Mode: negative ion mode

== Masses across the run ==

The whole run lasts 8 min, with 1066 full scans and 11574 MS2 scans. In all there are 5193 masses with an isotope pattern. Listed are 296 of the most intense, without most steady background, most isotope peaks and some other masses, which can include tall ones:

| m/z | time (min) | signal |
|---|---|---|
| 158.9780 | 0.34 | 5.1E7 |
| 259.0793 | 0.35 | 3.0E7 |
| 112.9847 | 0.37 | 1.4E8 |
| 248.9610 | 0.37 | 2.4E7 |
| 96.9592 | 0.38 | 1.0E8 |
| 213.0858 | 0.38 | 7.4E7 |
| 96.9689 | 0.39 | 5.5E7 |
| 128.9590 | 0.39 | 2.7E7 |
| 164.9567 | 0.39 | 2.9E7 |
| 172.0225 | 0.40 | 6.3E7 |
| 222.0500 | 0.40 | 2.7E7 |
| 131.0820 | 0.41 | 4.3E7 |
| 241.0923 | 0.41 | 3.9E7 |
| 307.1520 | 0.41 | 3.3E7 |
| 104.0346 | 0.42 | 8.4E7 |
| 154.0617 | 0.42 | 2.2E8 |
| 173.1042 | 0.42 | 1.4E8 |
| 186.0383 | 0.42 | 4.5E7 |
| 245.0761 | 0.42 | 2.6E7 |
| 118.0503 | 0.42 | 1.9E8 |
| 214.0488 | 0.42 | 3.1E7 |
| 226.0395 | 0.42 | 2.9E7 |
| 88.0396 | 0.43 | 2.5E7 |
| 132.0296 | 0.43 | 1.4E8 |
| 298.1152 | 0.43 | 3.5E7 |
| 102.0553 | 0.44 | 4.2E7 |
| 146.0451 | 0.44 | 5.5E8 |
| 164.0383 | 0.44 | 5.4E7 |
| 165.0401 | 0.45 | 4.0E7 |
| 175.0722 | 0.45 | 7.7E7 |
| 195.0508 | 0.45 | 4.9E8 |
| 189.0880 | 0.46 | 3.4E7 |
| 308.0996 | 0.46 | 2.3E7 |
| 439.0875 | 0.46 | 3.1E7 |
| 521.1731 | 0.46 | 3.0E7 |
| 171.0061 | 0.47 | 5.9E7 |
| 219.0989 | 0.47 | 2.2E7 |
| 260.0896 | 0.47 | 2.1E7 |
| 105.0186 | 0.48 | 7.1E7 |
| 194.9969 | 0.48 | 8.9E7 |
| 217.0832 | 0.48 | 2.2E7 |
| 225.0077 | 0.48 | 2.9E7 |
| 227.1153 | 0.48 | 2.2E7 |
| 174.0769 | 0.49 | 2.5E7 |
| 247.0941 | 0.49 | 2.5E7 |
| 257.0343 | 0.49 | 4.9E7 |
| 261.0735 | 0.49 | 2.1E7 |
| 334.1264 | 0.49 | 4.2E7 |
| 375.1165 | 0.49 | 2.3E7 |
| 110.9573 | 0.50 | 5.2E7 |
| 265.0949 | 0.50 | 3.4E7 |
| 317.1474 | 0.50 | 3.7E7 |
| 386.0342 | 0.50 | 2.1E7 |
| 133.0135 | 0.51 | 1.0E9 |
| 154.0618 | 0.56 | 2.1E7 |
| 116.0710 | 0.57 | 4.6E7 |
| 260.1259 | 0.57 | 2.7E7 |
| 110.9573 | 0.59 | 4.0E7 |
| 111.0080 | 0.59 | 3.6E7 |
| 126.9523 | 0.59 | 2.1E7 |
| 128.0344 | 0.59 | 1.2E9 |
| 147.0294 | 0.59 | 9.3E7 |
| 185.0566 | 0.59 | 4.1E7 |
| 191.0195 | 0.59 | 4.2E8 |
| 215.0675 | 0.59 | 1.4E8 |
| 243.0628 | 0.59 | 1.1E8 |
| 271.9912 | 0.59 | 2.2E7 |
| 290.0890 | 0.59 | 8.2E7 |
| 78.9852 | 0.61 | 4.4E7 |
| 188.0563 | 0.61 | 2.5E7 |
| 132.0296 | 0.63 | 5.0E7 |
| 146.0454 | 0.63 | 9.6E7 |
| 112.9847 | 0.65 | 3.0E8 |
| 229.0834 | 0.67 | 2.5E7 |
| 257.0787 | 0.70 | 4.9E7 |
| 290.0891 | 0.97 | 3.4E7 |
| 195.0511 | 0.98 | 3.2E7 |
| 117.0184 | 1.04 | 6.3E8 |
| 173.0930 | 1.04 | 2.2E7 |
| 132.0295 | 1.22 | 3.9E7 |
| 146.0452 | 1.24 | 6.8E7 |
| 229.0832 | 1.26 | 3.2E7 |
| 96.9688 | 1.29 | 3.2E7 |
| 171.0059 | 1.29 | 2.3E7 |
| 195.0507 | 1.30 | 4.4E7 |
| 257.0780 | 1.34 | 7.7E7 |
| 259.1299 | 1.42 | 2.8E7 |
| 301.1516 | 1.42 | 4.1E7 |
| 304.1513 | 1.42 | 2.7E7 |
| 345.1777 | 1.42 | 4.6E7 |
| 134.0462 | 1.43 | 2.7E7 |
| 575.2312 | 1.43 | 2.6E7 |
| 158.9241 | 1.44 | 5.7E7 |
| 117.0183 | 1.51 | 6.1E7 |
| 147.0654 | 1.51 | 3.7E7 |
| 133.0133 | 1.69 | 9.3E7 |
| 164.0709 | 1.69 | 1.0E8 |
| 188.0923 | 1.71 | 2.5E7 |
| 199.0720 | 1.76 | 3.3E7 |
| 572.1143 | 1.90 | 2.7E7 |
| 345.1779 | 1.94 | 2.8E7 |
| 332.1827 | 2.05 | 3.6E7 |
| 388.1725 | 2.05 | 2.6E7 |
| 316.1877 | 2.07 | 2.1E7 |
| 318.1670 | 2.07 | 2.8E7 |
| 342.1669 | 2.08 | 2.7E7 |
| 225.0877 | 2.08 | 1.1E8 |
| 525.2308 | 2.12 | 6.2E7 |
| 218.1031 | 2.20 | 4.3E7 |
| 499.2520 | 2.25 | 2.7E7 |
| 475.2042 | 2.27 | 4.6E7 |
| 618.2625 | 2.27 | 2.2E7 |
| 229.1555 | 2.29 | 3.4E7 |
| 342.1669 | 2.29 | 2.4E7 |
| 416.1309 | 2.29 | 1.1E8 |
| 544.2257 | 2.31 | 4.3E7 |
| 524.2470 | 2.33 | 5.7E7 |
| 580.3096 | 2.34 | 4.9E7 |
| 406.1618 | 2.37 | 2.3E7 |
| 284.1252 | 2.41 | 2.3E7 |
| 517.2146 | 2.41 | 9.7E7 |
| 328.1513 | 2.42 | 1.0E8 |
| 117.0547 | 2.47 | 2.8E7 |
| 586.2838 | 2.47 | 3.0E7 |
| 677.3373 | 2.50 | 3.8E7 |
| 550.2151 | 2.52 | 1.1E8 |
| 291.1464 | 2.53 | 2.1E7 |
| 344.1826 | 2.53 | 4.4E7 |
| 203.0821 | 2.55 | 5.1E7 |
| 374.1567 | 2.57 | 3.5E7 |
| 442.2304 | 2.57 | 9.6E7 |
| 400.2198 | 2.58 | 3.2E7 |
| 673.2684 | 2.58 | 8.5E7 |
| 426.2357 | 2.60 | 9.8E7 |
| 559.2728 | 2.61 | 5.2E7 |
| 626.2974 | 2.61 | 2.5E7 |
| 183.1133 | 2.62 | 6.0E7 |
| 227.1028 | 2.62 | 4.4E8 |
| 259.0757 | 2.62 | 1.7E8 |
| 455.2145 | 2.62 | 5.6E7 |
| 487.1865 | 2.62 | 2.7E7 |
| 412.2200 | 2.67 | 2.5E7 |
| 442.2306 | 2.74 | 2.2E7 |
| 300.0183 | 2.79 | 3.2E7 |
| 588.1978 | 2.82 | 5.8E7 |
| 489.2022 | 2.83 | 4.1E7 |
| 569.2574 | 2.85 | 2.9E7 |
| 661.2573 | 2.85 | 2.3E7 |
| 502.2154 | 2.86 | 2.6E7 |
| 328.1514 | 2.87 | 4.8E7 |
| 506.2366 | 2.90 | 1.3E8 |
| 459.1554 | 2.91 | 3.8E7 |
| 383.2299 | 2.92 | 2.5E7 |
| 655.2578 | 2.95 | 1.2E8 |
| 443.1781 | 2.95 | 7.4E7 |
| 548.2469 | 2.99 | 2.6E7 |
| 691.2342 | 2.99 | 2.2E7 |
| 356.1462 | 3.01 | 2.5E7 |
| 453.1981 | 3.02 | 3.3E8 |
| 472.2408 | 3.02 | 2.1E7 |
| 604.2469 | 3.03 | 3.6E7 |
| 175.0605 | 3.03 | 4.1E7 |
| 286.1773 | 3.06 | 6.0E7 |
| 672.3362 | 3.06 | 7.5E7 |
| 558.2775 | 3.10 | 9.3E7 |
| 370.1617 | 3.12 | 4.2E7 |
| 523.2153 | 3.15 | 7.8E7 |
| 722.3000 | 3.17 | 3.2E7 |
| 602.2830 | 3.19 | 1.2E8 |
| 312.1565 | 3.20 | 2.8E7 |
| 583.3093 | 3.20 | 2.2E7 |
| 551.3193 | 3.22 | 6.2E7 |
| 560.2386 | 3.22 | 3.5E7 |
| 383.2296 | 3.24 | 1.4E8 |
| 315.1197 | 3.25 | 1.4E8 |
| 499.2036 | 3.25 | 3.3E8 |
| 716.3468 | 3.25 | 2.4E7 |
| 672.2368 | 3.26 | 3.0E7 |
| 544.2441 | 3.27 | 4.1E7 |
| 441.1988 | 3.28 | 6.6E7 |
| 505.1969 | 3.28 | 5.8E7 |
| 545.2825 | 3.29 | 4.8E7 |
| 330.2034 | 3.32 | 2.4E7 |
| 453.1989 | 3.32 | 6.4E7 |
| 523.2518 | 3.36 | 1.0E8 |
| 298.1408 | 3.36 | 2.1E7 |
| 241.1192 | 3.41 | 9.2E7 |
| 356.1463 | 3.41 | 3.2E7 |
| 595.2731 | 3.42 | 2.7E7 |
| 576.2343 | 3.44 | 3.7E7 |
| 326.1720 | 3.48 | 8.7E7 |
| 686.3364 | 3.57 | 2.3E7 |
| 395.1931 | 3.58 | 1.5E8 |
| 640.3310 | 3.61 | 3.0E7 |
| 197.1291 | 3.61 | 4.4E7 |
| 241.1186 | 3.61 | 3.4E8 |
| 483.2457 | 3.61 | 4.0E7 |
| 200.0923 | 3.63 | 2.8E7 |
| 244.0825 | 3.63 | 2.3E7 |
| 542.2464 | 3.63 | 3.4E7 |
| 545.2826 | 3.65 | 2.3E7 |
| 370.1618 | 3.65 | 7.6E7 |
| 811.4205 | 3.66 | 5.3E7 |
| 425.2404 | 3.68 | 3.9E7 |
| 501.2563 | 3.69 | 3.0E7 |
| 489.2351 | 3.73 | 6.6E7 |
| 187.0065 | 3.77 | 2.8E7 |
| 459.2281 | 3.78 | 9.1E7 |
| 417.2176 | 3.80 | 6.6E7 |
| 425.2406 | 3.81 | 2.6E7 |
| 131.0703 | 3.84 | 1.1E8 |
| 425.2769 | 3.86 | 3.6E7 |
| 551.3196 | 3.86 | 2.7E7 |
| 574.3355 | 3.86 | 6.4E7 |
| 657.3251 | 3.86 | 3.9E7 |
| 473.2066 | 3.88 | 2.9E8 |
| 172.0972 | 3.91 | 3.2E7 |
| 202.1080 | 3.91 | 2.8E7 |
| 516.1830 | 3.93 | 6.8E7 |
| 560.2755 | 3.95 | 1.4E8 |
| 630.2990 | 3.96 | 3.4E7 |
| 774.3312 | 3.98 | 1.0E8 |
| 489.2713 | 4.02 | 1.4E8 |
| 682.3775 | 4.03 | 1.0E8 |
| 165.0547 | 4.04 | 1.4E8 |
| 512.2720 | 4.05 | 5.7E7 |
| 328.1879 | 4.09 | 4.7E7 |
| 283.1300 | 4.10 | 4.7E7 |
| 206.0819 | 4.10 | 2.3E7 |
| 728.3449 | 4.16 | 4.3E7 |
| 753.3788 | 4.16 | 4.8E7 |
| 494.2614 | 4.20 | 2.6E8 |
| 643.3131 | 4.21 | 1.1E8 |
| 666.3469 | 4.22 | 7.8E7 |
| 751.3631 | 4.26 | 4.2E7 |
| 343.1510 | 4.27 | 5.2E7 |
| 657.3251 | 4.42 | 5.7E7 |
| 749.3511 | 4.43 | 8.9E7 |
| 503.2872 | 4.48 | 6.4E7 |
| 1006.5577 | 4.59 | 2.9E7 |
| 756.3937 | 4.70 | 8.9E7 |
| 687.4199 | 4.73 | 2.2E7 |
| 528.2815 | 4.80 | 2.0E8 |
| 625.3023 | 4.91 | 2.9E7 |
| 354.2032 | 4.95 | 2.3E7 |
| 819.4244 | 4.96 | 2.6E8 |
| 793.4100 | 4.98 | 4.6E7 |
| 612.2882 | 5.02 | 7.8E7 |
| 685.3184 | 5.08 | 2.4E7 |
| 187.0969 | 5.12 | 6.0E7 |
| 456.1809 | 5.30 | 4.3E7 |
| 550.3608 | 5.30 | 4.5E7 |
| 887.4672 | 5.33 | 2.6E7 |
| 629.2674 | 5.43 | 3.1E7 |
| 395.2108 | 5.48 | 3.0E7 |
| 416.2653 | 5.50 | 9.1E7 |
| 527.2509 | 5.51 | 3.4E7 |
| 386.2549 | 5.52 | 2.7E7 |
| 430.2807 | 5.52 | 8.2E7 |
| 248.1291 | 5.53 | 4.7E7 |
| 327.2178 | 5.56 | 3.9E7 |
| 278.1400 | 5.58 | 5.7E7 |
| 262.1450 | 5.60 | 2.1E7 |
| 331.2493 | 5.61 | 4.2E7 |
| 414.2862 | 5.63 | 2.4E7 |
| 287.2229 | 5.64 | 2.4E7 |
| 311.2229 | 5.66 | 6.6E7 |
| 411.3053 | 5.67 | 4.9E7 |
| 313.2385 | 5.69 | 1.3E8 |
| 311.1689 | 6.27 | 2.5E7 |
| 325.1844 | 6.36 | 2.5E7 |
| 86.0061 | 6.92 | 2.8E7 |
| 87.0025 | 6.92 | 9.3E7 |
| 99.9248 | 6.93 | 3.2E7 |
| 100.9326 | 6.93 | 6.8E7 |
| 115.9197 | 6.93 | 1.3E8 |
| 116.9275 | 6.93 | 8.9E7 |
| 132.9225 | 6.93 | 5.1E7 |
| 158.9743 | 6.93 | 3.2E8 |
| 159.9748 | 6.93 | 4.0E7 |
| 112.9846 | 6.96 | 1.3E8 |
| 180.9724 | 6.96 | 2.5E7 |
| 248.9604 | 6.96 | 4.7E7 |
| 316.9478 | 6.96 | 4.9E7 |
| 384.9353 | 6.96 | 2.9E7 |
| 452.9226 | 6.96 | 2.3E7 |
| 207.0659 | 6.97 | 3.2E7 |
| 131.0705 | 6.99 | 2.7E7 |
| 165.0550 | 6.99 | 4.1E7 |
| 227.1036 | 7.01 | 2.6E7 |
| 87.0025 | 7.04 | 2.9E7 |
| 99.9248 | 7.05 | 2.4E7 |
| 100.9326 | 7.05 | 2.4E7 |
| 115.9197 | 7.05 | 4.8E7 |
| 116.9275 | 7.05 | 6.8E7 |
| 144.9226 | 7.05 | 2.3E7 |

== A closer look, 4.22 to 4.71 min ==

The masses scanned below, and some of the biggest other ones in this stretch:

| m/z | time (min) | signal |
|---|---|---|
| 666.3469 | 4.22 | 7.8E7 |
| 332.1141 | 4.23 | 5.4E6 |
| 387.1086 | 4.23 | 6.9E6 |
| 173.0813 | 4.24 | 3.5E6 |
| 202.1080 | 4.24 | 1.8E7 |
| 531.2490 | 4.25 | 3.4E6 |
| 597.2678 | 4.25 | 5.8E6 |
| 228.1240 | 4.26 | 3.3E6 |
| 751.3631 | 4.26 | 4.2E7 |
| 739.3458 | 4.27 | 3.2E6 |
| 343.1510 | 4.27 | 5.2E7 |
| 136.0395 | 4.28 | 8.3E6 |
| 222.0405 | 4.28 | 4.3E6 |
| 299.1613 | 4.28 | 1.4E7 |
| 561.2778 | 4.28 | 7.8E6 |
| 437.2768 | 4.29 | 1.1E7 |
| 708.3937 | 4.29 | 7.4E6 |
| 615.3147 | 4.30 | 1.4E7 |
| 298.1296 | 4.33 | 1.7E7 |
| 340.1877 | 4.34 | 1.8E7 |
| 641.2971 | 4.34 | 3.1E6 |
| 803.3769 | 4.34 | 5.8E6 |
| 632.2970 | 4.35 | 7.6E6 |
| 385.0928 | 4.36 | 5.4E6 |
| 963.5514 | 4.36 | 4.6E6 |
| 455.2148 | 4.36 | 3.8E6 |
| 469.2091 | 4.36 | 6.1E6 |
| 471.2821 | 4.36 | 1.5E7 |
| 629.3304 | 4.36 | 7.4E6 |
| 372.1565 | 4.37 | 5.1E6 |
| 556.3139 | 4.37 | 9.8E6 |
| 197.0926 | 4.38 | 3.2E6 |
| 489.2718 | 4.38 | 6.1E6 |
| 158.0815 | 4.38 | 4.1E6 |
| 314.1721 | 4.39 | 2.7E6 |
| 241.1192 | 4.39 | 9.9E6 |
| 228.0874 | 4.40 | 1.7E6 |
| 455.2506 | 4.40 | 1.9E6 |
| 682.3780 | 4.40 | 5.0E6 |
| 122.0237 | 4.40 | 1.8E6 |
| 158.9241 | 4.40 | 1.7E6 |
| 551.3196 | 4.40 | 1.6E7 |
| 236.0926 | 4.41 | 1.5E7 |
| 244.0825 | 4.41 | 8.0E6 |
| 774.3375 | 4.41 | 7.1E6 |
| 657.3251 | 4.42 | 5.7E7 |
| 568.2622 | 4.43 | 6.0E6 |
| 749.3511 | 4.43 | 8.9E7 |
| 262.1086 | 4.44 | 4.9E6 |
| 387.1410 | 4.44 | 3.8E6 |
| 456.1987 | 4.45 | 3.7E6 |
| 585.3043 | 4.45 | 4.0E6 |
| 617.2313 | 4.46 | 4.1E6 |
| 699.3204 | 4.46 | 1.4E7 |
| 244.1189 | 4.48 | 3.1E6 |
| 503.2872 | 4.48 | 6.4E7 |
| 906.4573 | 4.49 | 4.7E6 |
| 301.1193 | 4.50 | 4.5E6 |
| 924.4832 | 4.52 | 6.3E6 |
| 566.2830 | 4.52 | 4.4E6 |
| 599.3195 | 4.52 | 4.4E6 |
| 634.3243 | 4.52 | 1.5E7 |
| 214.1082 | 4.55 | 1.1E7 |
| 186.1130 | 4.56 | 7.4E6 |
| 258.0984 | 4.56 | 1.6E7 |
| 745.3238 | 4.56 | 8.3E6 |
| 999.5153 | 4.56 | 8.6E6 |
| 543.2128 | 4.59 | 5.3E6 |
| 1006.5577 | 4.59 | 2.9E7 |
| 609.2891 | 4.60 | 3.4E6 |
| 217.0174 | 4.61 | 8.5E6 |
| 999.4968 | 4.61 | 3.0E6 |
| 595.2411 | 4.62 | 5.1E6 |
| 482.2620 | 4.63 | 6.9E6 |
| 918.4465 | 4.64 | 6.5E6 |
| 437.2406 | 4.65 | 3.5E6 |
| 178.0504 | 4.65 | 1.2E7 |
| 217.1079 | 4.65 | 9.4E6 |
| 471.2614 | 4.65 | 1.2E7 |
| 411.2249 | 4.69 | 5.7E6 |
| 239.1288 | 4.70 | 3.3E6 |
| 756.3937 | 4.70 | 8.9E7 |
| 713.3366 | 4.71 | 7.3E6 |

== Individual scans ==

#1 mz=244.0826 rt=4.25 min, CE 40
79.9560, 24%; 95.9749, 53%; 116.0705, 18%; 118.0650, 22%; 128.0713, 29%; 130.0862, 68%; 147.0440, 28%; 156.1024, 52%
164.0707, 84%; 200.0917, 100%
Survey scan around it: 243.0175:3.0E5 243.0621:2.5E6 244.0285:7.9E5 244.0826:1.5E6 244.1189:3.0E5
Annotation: Ion formula C10H14NO6-; adduct and structure open. Class: Carboxylic acids and derivatives. A better scan would help confirm this.
Fragment ions:
- 116.0705 C5H10NO2-
- 118.0650 C8H8N-
- 128.0713 C6H10NO2-
- 130.0862 C6H12NO2-
- 147.0440 C9H7O2-
- 156.1024 C8H14NO2-
- 164.0707 C9H10NO2-
- 200.0917 C9H14NO4-

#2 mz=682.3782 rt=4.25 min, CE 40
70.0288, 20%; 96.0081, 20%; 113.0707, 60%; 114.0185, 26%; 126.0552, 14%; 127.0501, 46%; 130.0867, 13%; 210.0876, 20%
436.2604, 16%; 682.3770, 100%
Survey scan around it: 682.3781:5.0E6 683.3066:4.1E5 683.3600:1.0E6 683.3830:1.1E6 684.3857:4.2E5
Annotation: Ion C31H52N7O10-, likely [M-H]- of C31H53N7O10; structure open.
Fragment ions:
- 70.0288 C3H4NO-
- 96.0081 C4H2NO2-
- 113.0707 C5H9N2O-
- 114.0185 C4H4NO3-
- 126.0552 C6H8NO2-
- 127.0501 C5H7N2O2-
- 130.0867 C6H12NO2-
- 210.0876 C9H12N3O3-
- 682.3770 C31H52N7O10- precursor

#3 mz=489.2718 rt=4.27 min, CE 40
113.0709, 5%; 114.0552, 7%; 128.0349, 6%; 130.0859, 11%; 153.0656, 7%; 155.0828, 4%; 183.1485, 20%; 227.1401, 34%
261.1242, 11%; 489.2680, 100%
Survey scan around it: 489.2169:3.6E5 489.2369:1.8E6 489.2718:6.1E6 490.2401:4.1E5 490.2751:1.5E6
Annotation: Ion formula C25H37N4O6-; adduct and structure open.
Fragment ions:
- 113.0709 C5H9N2O-
- 114.0552 C5H8NO2-
- 128.0349 C5H6NO3-
- 130.0859 C6H12NO2-
- 153.0656 C7H9N2O2-
- 183.1485 C10H19N2O-
- 489.2680 C25H37N4O6- precursor

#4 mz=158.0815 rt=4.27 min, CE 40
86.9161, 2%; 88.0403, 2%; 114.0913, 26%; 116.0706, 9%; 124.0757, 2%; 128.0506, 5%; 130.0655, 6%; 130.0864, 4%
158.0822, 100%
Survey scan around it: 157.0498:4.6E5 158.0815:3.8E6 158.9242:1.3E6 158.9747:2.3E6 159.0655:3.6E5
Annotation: Ion formula C7H12NO3-; adduct and structure open.
Fragment ions:
- 88.0403 C3H6NO2-
- 114.0913 C6H12NO-
- 116.0706 C5H10NO2-
- 130.0864 C6H12NO2-
- 158.0822 C7H12NO3- precursor

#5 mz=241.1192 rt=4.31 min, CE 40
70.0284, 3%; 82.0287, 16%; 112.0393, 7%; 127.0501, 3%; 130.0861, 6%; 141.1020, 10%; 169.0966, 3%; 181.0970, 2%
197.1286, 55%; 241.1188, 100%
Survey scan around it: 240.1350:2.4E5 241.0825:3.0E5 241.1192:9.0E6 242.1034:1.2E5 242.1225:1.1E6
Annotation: Ion formula C11H17N2O4-; adduct and structure open. Possibly formed in the source.
Fragment ions:
- 70.0284 C3H4NO-
- 82.0287 C4H4NO-
- 112.0393 C5H6NO2-
- 127.0501 C5H7N2O2-
- 130.0861 C6H12NO2-
- 141.1020 C7H13N2O-
- 169.0966 C8H13N2O2-
- 197.1286 C10H17N2O2-
- 241.1188 C11H17N2O4- precursor

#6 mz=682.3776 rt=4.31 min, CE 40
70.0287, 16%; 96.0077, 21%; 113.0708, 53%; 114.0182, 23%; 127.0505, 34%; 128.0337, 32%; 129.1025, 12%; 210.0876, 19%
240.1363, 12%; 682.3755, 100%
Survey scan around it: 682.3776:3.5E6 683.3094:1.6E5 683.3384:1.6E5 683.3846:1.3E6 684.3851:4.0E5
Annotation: Ion C31H52N7O10-, likely [M-H]- of C31H53N7O10; structure open.
Fragment ions:
- 70.0287 C3H4NO-
- 96.0077 C4H2NO2-
- 113.0708 C5H9N2O-
- 114.0182 C4H4NO3-
- 127.0505 C5H7N2O2-
- 128.0337 C5H6NO3-
- 129.1025 C6H13N2O-
- 210.0876 C9H12N3O3-
- 240.1363 C16H18NO-
- 682.3755 C31H52N7O10- precursor

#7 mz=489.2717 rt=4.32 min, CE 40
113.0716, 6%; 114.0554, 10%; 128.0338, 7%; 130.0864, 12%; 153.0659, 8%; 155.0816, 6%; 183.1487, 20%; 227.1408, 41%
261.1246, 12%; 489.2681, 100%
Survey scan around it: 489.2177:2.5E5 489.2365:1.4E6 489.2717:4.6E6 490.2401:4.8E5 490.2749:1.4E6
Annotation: Ion formula C25H37N4O6-; adduct and structure open.
Fragment ions:
- 113.0716 C5H9N2O-
- 114.0554 C5H8NO2-
- 128.0338 C5H6NO3-
- 130.0864 C6H12NO2-
- 153.0659 C7H9N2O2-
- 155.0816 C7H11N2O2-
- 183.1487 C10H19N2O-
- 489.2681 C25H37N4O6- precursor

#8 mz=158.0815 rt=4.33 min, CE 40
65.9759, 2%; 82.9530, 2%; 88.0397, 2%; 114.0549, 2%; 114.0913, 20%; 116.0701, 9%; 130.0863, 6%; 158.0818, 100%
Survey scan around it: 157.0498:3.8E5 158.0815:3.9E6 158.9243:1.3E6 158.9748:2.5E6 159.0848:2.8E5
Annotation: Ion formula C7H12NO3-; adduct and structure open.
Fragment ions:
- 88.0397 C3H6NO2-
- 114.0549 C5H8NO2-
- 114.0913 C6H12NO-
- 116.0701 C5H10NO2-
- 130.0863 C6H12NO2-
- 158.0818 C7H12NO3- precursor

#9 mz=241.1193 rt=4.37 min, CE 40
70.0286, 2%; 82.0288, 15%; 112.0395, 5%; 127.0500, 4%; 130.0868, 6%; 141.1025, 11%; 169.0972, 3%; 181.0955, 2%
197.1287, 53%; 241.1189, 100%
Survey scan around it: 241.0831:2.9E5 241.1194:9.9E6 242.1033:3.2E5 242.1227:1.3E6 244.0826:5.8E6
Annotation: Ion formula C11H17N2O4-; adduct and structure open. Class: Carboxylic acids and derivatives. Possibly formed in the source.
Fragment ions:
- 70.0286 C3H4NO-
- 82.0288 C4H4NO-
- 112.0395 C5H6NO2-
- 127.0500 C5H7N2O2-
- 130.0868 C6H12NO2-
- 141.1025 C7H13N2O-
- 169.0972 C8H13N2O2-
- 197.1287 C10H17N2O2-
- 241.1189 C11H17N2O4- precursor

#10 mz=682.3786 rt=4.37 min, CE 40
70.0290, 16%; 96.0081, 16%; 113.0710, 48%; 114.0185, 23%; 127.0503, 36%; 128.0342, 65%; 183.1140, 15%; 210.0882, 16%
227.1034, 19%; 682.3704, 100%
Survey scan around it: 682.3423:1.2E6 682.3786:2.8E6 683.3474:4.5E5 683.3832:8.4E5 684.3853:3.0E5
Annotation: Ion C31H52N7O10-, likely [M-H]- of C31H53N7O10; structure open.
Fragment ions:
- 70.0290 C3H4NO-
- 96.0081 C4H2NO2-
- 113.0710 C5H9N2O-
- 114.0185 C4H4NO3-
- 127.0503 C5H7N2O2-
- 128.0342 C5H6NO3-
- 682.3704 C31H52N7O10- precursor

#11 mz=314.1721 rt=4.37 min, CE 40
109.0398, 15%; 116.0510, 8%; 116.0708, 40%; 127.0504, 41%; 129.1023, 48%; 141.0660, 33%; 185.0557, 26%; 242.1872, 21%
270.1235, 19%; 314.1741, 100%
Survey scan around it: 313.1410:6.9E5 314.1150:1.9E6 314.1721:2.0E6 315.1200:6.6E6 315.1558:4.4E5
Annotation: Tentative formulas, best first: C14H24N3O5-, score 0.82. The first would be C14H25N3O5 as [M-H]-. If C14H24N3O5-: fragment formulas: 242.1872 C12H24N3O2-, 185.0557 C7H9N2O4-, 141.0660 C6H9N2O2-, 129.1023 C6H13N2O-, 127.0504 C5H7N2O2-, 116.0708 C5H10NO2-, 109.0398 C5H5N2O-. The spectrum may be mixed.

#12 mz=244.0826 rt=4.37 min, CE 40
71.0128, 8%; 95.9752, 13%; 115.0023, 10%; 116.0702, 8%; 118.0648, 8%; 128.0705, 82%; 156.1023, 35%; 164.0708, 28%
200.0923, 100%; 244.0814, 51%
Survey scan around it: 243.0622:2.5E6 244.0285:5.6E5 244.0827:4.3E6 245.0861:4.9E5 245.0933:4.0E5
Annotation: Ion formula C10H14NO6-; adduct and structure open. Class: Carboxylic acids and derivatives.
Fragment ions:
- 71.0128 C3H3O2-
- 115.0023 C4H3O4-
- 116.0702 C5H10NO2-
- 118.0648 C8H8N-
- 128.0705 C6H10NO2-
- 156.1023 C8H14NO2-
- 164.0708 C9H10NO2-
- 200.0923 C9H14NO4-
- 244.0814 C10H14NO6- precursor

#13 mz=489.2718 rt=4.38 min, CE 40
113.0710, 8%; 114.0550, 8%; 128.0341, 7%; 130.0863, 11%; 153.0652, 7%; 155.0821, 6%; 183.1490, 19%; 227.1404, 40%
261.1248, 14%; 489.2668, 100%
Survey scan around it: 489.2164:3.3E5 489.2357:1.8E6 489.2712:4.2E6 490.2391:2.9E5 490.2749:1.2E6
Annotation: Ion formula C25H37N4O6-; adduct and structure open.
Fragment ions:
- 113.0710 C5H9N2O-
- 114.0550 C5H8NO2-
- 128.0341 C5H6NO3-
- 130.0863 C6H12NO2-
- 153.0652 C7H9N2O2-
- 155.0821 C7H11N2O2-
- 183.1490 C10H19N2O-
- 489.2668 C25H37N4O6- precursor

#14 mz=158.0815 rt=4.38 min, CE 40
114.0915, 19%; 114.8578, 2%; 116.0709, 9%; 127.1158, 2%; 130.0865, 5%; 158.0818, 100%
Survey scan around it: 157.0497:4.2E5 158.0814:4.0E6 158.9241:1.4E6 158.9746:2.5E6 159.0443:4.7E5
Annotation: Ion formula C7H12NO3-; adduct and structure open.
Fragment ions:
- 114.0915 C6H12NO-
- 116.0709 C5H10NO2-
- 130.0865 C6H12NO2-
- 158.0818 C7H12NO3- precursor

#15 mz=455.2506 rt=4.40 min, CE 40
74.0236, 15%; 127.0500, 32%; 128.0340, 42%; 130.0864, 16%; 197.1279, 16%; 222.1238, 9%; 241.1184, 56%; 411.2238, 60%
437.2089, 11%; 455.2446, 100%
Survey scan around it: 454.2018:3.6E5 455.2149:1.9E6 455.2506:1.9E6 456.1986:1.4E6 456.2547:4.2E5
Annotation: Small ions: 128.0340 C5H6NO3-, 74.0236 C2H4NO2-. Possible markers: 74.0236 (glycinate). Tentative formulas, best first: C21H35N4O7-, score 0.16.

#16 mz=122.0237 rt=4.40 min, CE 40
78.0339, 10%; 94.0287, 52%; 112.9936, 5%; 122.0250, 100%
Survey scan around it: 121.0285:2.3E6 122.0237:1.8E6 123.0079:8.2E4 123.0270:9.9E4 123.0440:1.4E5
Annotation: Ion formula probably C6H4NO2-.
Fragment ions:
- 78.0339 C5H4N-
- 94.0287 C5H4NO-
- 122.0250 C6H4NO2- precursor

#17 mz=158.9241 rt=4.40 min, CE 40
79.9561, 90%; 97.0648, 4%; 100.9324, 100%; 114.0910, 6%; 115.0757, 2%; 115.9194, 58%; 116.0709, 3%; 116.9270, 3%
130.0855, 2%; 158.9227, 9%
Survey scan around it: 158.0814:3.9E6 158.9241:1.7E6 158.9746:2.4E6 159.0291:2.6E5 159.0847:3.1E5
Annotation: Likely inorganic or metal-containing ion. The spectrum may be mixed.

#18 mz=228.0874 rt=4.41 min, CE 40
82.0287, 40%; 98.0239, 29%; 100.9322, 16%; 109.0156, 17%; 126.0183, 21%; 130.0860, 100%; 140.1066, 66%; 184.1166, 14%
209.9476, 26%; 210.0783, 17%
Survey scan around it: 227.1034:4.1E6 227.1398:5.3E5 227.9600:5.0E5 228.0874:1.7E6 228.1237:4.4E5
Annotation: Ion formula C10H14NO5-; adduct and structure open. Class: Carboxylic acids and derivatives.
Fragment ions:
- 82.0287 C4H4NO-
- 98.0239 C4H4NO2-
- 126.0183 C5H4NO3-
- 130.0860 C6H12NO2-
- 140.1066 C8H14NO-

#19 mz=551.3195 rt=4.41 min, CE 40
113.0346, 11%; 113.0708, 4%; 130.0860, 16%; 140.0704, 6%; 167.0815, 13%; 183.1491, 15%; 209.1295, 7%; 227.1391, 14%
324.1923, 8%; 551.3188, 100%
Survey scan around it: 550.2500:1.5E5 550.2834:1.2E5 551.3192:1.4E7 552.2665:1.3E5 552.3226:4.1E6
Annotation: Ion C26H43N6O7-, likely [M-H]- of C26H44N6O7; structure open.
Fragment ions:
- 113.0346 C4H5N2O2-
- 113.0708 C5H9N2O-
- 130.0860 C6H12NO2-
- 140.0704 C7H10NO2-
- 167.0815 C8H11N2O2-
- 183.1491 C10H19N2O-
- 209.1295 C11H17N2O2-
- 227.1391 C11H19N2O3-
- 551.3188 C26H43N6O7- precursor

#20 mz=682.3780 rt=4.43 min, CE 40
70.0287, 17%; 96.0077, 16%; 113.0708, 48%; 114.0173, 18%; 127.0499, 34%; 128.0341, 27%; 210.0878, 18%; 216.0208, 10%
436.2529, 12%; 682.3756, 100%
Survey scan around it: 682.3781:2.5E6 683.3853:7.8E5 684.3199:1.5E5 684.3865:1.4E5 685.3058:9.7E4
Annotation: Ion C31H52N7O10-, likely [M-H]- of C31H53N7O10; structure open.
Fragment ions:
- 70.0287 C3H4NO-
- 96.0077 C4H2NO2-
- 113.0708 C5H9N2O-
- 127.0499 C5H7N2O2-
- 128.0341 C5H6NO3-
- 682.3756 C31H52N7O10- precursor

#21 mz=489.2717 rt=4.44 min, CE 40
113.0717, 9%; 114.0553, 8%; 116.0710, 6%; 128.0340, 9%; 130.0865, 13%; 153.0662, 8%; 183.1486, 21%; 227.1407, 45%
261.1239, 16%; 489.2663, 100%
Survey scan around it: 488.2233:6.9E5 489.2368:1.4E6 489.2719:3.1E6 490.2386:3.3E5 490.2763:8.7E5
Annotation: Ion formula C25H37N4O6-; adduct and structure open.
Fragment ions:
- 113.0717 C5H9N2O-
- 114.0553 C5H8NO2-
- 116.0710 C5H10NO2-
- 128.0340 C5H6NO3-
- 130.0865 C6H12NO2-
- 153.0662 C7H9N2O2-
- 183.1486 C10H19N2O-
- 261.1239 C14H17N2O3-
- 489.2663 C25H37N4O6- precursor

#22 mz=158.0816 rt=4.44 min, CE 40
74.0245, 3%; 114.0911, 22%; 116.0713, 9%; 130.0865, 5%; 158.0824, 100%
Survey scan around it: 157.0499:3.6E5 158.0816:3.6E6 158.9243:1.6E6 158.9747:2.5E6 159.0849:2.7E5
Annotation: Ion formula C7H12NO3-; adduct and structure open.
Fragment ions:
- 74.0245 C2H4NO2-
- 114.0911 C6H12NO-
- 116.0713 C5H10NO2-
- 130.0865 C6H12NO2-
- 158.0824 C7H12NO3- precursor

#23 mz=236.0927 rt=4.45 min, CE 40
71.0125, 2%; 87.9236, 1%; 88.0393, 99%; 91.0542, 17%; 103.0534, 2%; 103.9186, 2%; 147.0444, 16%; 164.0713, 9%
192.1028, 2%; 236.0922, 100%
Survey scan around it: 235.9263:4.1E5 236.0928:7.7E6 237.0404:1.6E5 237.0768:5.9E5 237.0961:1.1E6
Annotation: Neutral formula C12H15NO4 ([M-H]-); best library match N-lactoyl-phenylalanine, SMILES CC(O)C(=O)NC(Cc1ccccc1)C(=O)O.
Fragment ions:
- 88.0393 C3H6NO2-
- 91.0542 C7H7- (*Cc1ccccc1)
- 147.0444 C9H7O2- (*C(Cc1ccccc1)C(=O)O)
- 164.0713 C9H10NO2- (*NC(Cc1ccccc1)C(=O)O)
- 192.1028 C11H14NO2-
- 236.0922 C12H14NO4- precursor

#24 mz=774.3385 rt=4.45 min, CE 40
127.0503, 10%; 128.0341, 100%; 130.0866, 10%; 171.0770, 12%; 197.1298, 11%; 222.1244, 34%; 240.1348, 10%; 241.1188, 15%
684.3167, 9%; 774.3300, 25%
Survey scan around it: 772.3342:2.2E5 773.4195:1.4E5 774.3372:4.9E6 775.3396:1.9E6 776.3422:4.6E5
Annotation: Small ions: 128.0341 C5H6NO3-.

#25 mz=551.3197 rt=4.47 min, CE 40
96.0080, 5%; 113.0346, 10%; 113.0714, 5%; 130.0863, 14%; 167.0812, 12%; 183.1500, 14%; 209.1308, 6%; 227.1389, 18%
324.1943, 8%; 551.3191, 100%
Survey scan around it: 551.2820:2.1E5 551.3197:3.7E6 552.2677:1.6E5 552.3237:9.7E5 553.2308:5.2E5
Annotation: [M-H]- of C26H44N6O7; a weak lead is CCC(C)C(NC(=O)C(N)CC(N)=O)C(=O)N1CCCC1C(=O)N1CCCC1C(=O)NC(CC(C)C)C(=O)O or something close to it.
Fragment ions:
- 96.0080 C4H2NO2-
- 113.0346 C4H5N2O2-
- 113.0714 C5H9N2O-
- 130.0863 C6H12NO2-
- 167.0812 C8H11N2O2-
- 183.1500 C10H19N2O-
- 209.1308 C16H17-
- 227.1389 C11H19N2O3-
- 324.1943 C21H26NO2-
- 551.3191 C26H43N6O7- precursor

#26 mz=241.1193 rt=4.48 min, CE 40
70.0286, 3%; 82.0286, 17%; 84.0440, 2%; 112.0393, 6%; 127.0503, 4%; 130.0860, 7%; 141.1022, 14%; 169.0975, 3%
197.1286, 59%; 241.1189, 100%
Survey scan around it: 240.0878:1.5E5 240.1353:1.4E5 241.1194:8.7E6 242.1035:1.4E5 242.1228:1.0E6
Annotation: Ion formula C11H17N2O4-; adduct and structure open. Possibly formed in the source.
Fragment ions:
- 70.0286 C3H4NO-
- 82.0286 C4H4NO-
- 112.0393 C5H6NO2-
- 127.0503 C5H7N2O2-
- 130.0860 C6H12NO2-
- 141.1022 C7H13N2O-
- 169.0975 C8H13N2O2-
- 197.1286 C10H17N2O2-
- 241.1189 C11H17N2O4- precursor

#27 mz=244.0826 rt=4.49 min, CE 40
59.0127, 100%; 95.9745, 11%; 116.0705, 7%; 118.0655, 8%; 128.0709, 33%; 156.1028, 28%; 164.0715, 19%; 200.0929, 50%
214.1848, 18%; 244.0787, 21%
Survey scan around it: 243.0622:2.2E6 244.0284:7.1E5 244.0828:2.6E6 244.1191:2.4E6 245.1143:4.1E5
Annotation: Ion formula probably C10H14NO6-. The spectrum may be mixed.
Fragment ions:
- 59.0127 C2H3O2-
- 116.0705 C5H10NO2-
- 118.0655 C8H8N-
- 128.0709 C6H10NO2-
- 156.1028 C8H14NO2-
- 164.0715 C9H10NO2-
- 244.0787 C10H14NO6- precursor

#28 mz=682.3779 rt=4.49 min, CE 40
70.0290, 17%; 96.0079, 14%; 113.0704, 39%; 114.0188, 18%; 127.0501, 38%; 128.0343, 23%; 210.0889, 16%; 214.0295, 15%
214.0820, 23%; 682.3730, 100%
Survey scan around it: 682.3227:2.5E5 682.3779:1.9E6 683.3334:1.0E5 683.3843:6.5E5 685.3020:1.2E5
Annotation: Ion C31H52N7O10-, likely [M-H]- of C31H53N7O10; structure open.
Fragment ions:
- 70.0290 C3H4NO-
- 96.0079 C4H2NO2-
- 113.0704 C5H9N2O-
- 114.0188 C4H4NO3-
- 127.0501 C5H7N2O2-
- 128.0343 C5H6NO3-
- 682.3730 C31H52N7O10- precursor

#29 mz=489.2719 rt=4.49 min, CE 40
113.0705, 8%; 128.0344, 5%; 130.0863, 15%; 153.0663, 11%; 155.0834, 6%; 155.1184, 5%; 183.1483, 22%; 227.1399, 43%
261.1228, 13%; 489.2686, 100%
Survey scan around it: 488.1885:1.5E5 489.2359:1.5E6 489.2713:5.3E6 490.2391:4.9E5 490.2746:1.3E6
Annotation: Ion formula C25H37N4O6-; adduct and structure open.
Fragment ions:
- 113.0705 C5H9N2O-
- 128.0344 C5H6NO3-
- 130.0863 C6H12NO2-
- 153.0663 C7H9N2O2-
- 155.1184 C8H15N2O-
- 183.1483 C10H19N2O-
- 227.1399 C11H19N2O3-
- 261.1228 C14H17N2O3-
- 489.2686 C25H37N4O6- precursor

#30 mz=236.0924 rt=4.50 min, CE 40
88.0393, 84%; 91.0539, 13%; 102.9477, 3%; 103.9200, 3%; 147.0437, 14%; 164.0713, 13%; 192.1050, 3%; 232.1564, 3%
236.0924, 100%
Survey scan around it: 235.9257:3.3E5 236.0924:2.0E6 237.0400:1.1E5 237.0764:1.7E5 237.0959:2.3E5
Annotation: [M-H]-, C12H15NO4, CC(O)C(=O)NC(Cc1ccccc1)C(=O)O, N-lactoyl-phenylalanine [level 2] Isomers are not excluded.
Fragment ions:
- 88.0393 C3H6NO2-
- 91.0539 C7H7- (*Cc1ccccc1)
- 147.0437 C9H7O2- (*C(Cc1ccccc1)C(=O)O)
- 164.0713 C9H10NO2- (*NC(Cc1ccccc1)C(=O)O)
- 236.0924 C12H14NO4- precursor

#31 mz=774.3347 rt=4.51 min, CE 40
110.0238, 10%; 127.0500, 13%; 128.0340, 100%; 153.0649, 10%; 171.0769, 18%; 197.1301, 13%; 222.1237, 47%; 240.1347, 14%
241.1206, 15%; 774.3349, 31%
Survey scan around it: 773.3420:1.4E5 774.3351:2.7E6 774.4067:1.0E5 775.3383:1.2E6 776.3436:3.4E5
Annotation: Ion formula probably C35H48N7O13-. A better scan would help confirm this.
Fragment ions:
- 110.0238 C5H4NO2-
- 127.0500 C5H7N2O2-
- 128.0340 C5H6NO3-
- 153.0649 C7H9N2O2-
- 171.0769 C7H11N2O3-
- 222.1237 C11H16N3O2-

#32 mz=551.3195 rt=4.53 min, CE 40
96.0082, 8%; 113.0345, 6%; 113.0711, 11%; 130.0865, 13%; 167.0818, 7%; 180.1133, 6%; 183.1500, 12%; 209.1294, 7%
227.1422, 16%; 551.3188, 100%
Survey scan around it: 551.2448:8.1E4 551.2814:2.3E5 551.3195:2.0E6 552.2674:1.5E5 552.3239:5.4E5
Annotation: [M-H]- of C26H44N6O7; a weak lead is CCC(C)C(NC(=O)C(N)CC(N)=O)C(=O)N1CCCC1C(=O)N1CCCC1C(=O)NC(CC(C)C)C(=O)O or something close to it.
Fragment ions:
- 96.0082 C4H2NO2-
- 113.0345 C4H5N2O2-
- 113.0711 C5H9N2O-
- 130.0865 C6H12NO2-
- 167.0818 C8H11N2O2-
- 180.1133 C9H14N3O-
- 183.1500 C10H19N2O-
- 209.1294 C11H17N2O2-
- 227.1422 C16H19O-
- 551.3188 C26H43N6O7- precursor

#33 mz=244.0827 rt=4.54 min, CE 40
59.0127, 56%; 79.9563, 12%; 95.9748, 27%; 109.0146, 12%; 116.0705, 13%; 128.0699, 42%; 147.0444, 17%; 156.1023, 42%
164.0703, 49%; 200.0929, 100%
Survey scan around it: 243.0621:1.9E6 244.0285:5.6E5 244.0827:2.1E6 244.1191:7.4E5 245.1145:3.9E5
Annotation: Ion formula probably C10H14NO6-. A better scan would help confirm this.
Fragment ions:
- 59.0127 C2H3O2-
- 109.0146 C2H5O5-
- 116.0705 C5H10NO2-
- 128.0699 C6H10NO2-
- 147.0444 C9H7O2-
- 156.1023 C8H14NO2-
- 164.0703 C9H10NO2-

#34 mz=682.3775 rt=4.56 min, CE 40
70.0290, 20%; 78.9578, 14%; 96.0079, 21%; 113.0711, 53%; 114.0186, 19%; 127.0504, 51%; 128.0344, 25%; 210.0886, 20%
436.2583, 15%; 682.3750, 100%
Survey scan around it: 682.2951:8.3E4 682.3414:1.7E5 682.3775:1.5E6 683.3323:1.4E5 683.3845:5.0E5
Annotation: Ion C31H52N7O10-, likely [M-H]- of C31H53N7O10; structure open.
Fragment ions:
- 70.0290 C3H4NO-
- 96.0079 C4H2NO2-
- 113.0711 C5H9N2O-
- 114.0186 C4H4NO3-
- 127.0504 C5H7N2O2-
- 128.0344 C5H6NO3-
- 682.3750 C31H52N7O10- precursor

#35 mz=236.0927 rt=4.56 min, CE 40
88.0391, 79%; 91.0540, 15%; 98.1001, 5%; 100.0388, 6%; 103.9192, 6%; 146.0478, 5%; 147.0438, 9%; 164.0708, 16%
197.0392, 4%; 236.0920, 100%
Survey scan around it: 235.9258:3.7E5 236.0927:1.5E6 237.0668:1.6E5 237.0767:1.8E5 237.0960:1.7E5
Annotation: Ion formula C12H14NO4-; adduct and structure open.
Fragment ions:
- 88.0391 C3H6NO2-
- 91.0540 C7H7-
- 100.0388 C4H6NO2-
- 147.0438 C9H7O2-
- 164.0708 C9H10NO2-
- 236.0920 C12H14NO4- precursor

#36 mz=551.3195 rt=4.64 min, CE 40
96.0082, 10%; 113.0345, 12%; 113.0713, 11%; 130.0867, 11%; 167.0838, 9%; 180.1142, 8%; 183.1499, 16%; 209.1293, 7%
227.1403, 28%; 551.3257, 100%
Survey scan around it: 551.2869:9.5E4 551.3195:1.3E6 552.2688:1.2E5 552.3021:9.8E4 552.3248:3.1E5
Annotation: Small ions: 113.0713 C5H9N2O-, 96.0082 C4H2NO2-.

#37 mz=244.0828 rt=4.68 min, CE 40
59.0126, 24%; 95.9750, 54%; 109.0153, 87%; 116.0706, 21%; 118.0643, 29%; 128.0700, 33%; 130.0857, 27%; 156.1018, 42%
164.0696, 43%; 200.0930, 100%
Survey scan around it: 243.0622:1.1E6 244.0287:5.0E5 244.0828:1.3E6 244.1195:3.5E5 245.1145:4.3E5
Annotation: Ion formula probably C10H14NO6-. A better scan would help confirm this.
Fragment ions:
- 59.0126 C2H3O2-
- 116.0706 C5H10NO2-
- 118.0643 C8H8N-
- 128.0700 C6H10NO2-
- 130.0857 C6H12NO2-
- 156.1018 C8H14NO2-
- 164.0696 C9H10NO2-

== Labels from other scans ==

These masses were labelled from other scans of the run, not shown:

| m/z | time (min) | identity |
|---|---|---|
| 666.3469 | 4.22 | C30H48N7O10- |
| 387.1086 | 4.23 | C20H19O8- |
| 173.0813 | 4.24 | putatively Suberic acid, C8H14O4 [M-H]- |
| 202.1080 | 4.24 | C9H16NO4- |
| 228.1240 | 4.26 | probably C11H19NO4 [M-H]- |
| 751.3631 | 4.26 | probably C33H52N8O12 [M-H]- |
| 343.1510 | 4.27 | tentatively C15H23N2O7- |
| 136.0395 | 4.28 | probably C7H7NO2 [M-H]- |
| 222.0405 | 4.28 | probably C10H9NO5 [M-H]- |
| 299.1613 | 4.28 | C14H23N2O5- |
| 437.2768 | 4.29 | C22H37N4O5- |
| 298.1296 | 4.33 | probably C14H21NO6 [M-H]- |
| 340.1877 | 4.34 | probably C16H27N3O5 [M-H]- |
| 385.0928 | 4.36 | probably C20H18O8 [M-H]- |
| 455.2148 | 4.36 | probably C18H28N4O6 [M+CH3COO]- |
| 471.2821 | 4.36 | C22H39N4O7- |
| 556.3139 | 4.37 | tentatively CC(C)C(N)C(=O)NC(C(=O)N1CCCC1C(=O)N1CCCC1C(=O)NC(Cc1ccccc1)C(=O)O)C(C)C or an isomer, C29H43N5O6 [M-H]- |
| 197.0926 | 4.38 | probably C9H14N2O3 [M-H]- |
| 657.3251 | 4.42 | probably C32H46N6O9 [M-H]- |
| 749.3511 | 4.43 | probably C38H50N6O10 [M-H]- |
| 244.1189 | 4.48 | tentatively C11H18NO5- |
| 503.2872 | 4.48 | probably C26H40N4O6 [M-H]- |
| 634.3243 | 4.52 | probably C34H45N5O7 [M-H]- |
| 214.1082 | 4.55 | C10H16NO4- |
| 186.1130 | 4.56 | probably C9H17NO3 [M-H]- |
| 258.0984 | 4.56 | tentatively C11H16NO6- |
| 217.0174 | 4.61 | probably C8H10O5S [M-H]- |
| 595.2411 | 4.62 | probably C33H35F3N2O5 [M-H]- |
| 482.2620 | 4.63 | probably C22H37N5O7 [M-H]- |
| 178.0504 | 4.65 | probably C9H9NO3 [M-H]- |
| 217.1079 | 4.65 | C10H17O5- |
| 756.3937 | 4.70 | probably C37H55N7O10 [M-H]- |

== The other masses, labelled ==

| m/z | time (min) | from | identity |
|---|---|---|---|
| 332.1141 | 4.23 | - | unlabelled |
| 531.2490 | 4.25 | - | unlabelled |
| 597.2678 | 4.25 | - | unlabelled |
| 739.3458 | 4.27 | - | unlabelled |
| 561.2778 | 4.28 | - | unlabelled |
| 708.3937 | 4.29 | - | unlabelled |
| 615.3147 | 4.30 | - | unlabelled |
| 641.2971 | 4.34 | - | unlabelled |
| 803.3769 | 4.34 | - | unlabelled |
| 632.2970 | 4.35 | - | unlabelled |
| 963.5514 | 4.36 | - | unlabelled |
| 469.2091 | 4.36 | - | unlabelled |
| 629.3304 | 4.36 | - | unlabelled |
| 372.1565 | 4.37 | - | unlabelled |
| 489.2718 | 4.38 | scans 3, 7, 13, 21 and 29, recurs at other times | C25H37N4O6- (perhaps background, or a peak's tail) |
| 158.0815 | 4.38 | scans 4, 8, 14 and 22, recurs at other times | C7H12NO3- (perhaps background, or a peak's tail) |
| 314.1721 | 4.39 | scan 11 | unlabelled |
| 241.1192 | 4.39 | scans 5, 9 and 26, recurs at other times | C11H17N2O4- (perhaps background, or a peak's tail) |
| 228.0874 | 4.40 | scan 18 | C10H14NO5- |
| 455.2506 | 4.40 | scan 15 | unlabelled |
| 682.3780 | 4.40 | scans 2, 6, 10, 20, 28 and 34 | probably C31H53N7O10 [M-H]- |
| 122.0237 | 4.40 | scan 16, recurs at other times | tentatively C6H4NO2- (perhaps background, or a peak's tail) |
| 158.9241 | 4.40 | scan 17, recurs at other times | probably an inorganic or metal-containing ion (perhaps background, or a peak's tail) |
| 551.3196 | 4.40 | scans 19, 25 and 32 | tentatively CCC(C)C(NC(=O)C(N)CC(N)=O)C(=O)N1CCCC1C(=O)N1CCCC1C(=O)NC(CC(C)C)C(=O)O or an isomer, C26H44N6O7 [M-H]- |
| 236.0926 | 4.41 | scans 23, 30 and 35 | putatively N-lactoyl-phenylalanine, C12H15NO4 [M-H]- |
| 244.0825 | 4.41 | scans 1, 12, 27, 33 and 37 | probably C10H14NO6- |
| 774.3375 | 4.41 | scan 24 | unlabelled |
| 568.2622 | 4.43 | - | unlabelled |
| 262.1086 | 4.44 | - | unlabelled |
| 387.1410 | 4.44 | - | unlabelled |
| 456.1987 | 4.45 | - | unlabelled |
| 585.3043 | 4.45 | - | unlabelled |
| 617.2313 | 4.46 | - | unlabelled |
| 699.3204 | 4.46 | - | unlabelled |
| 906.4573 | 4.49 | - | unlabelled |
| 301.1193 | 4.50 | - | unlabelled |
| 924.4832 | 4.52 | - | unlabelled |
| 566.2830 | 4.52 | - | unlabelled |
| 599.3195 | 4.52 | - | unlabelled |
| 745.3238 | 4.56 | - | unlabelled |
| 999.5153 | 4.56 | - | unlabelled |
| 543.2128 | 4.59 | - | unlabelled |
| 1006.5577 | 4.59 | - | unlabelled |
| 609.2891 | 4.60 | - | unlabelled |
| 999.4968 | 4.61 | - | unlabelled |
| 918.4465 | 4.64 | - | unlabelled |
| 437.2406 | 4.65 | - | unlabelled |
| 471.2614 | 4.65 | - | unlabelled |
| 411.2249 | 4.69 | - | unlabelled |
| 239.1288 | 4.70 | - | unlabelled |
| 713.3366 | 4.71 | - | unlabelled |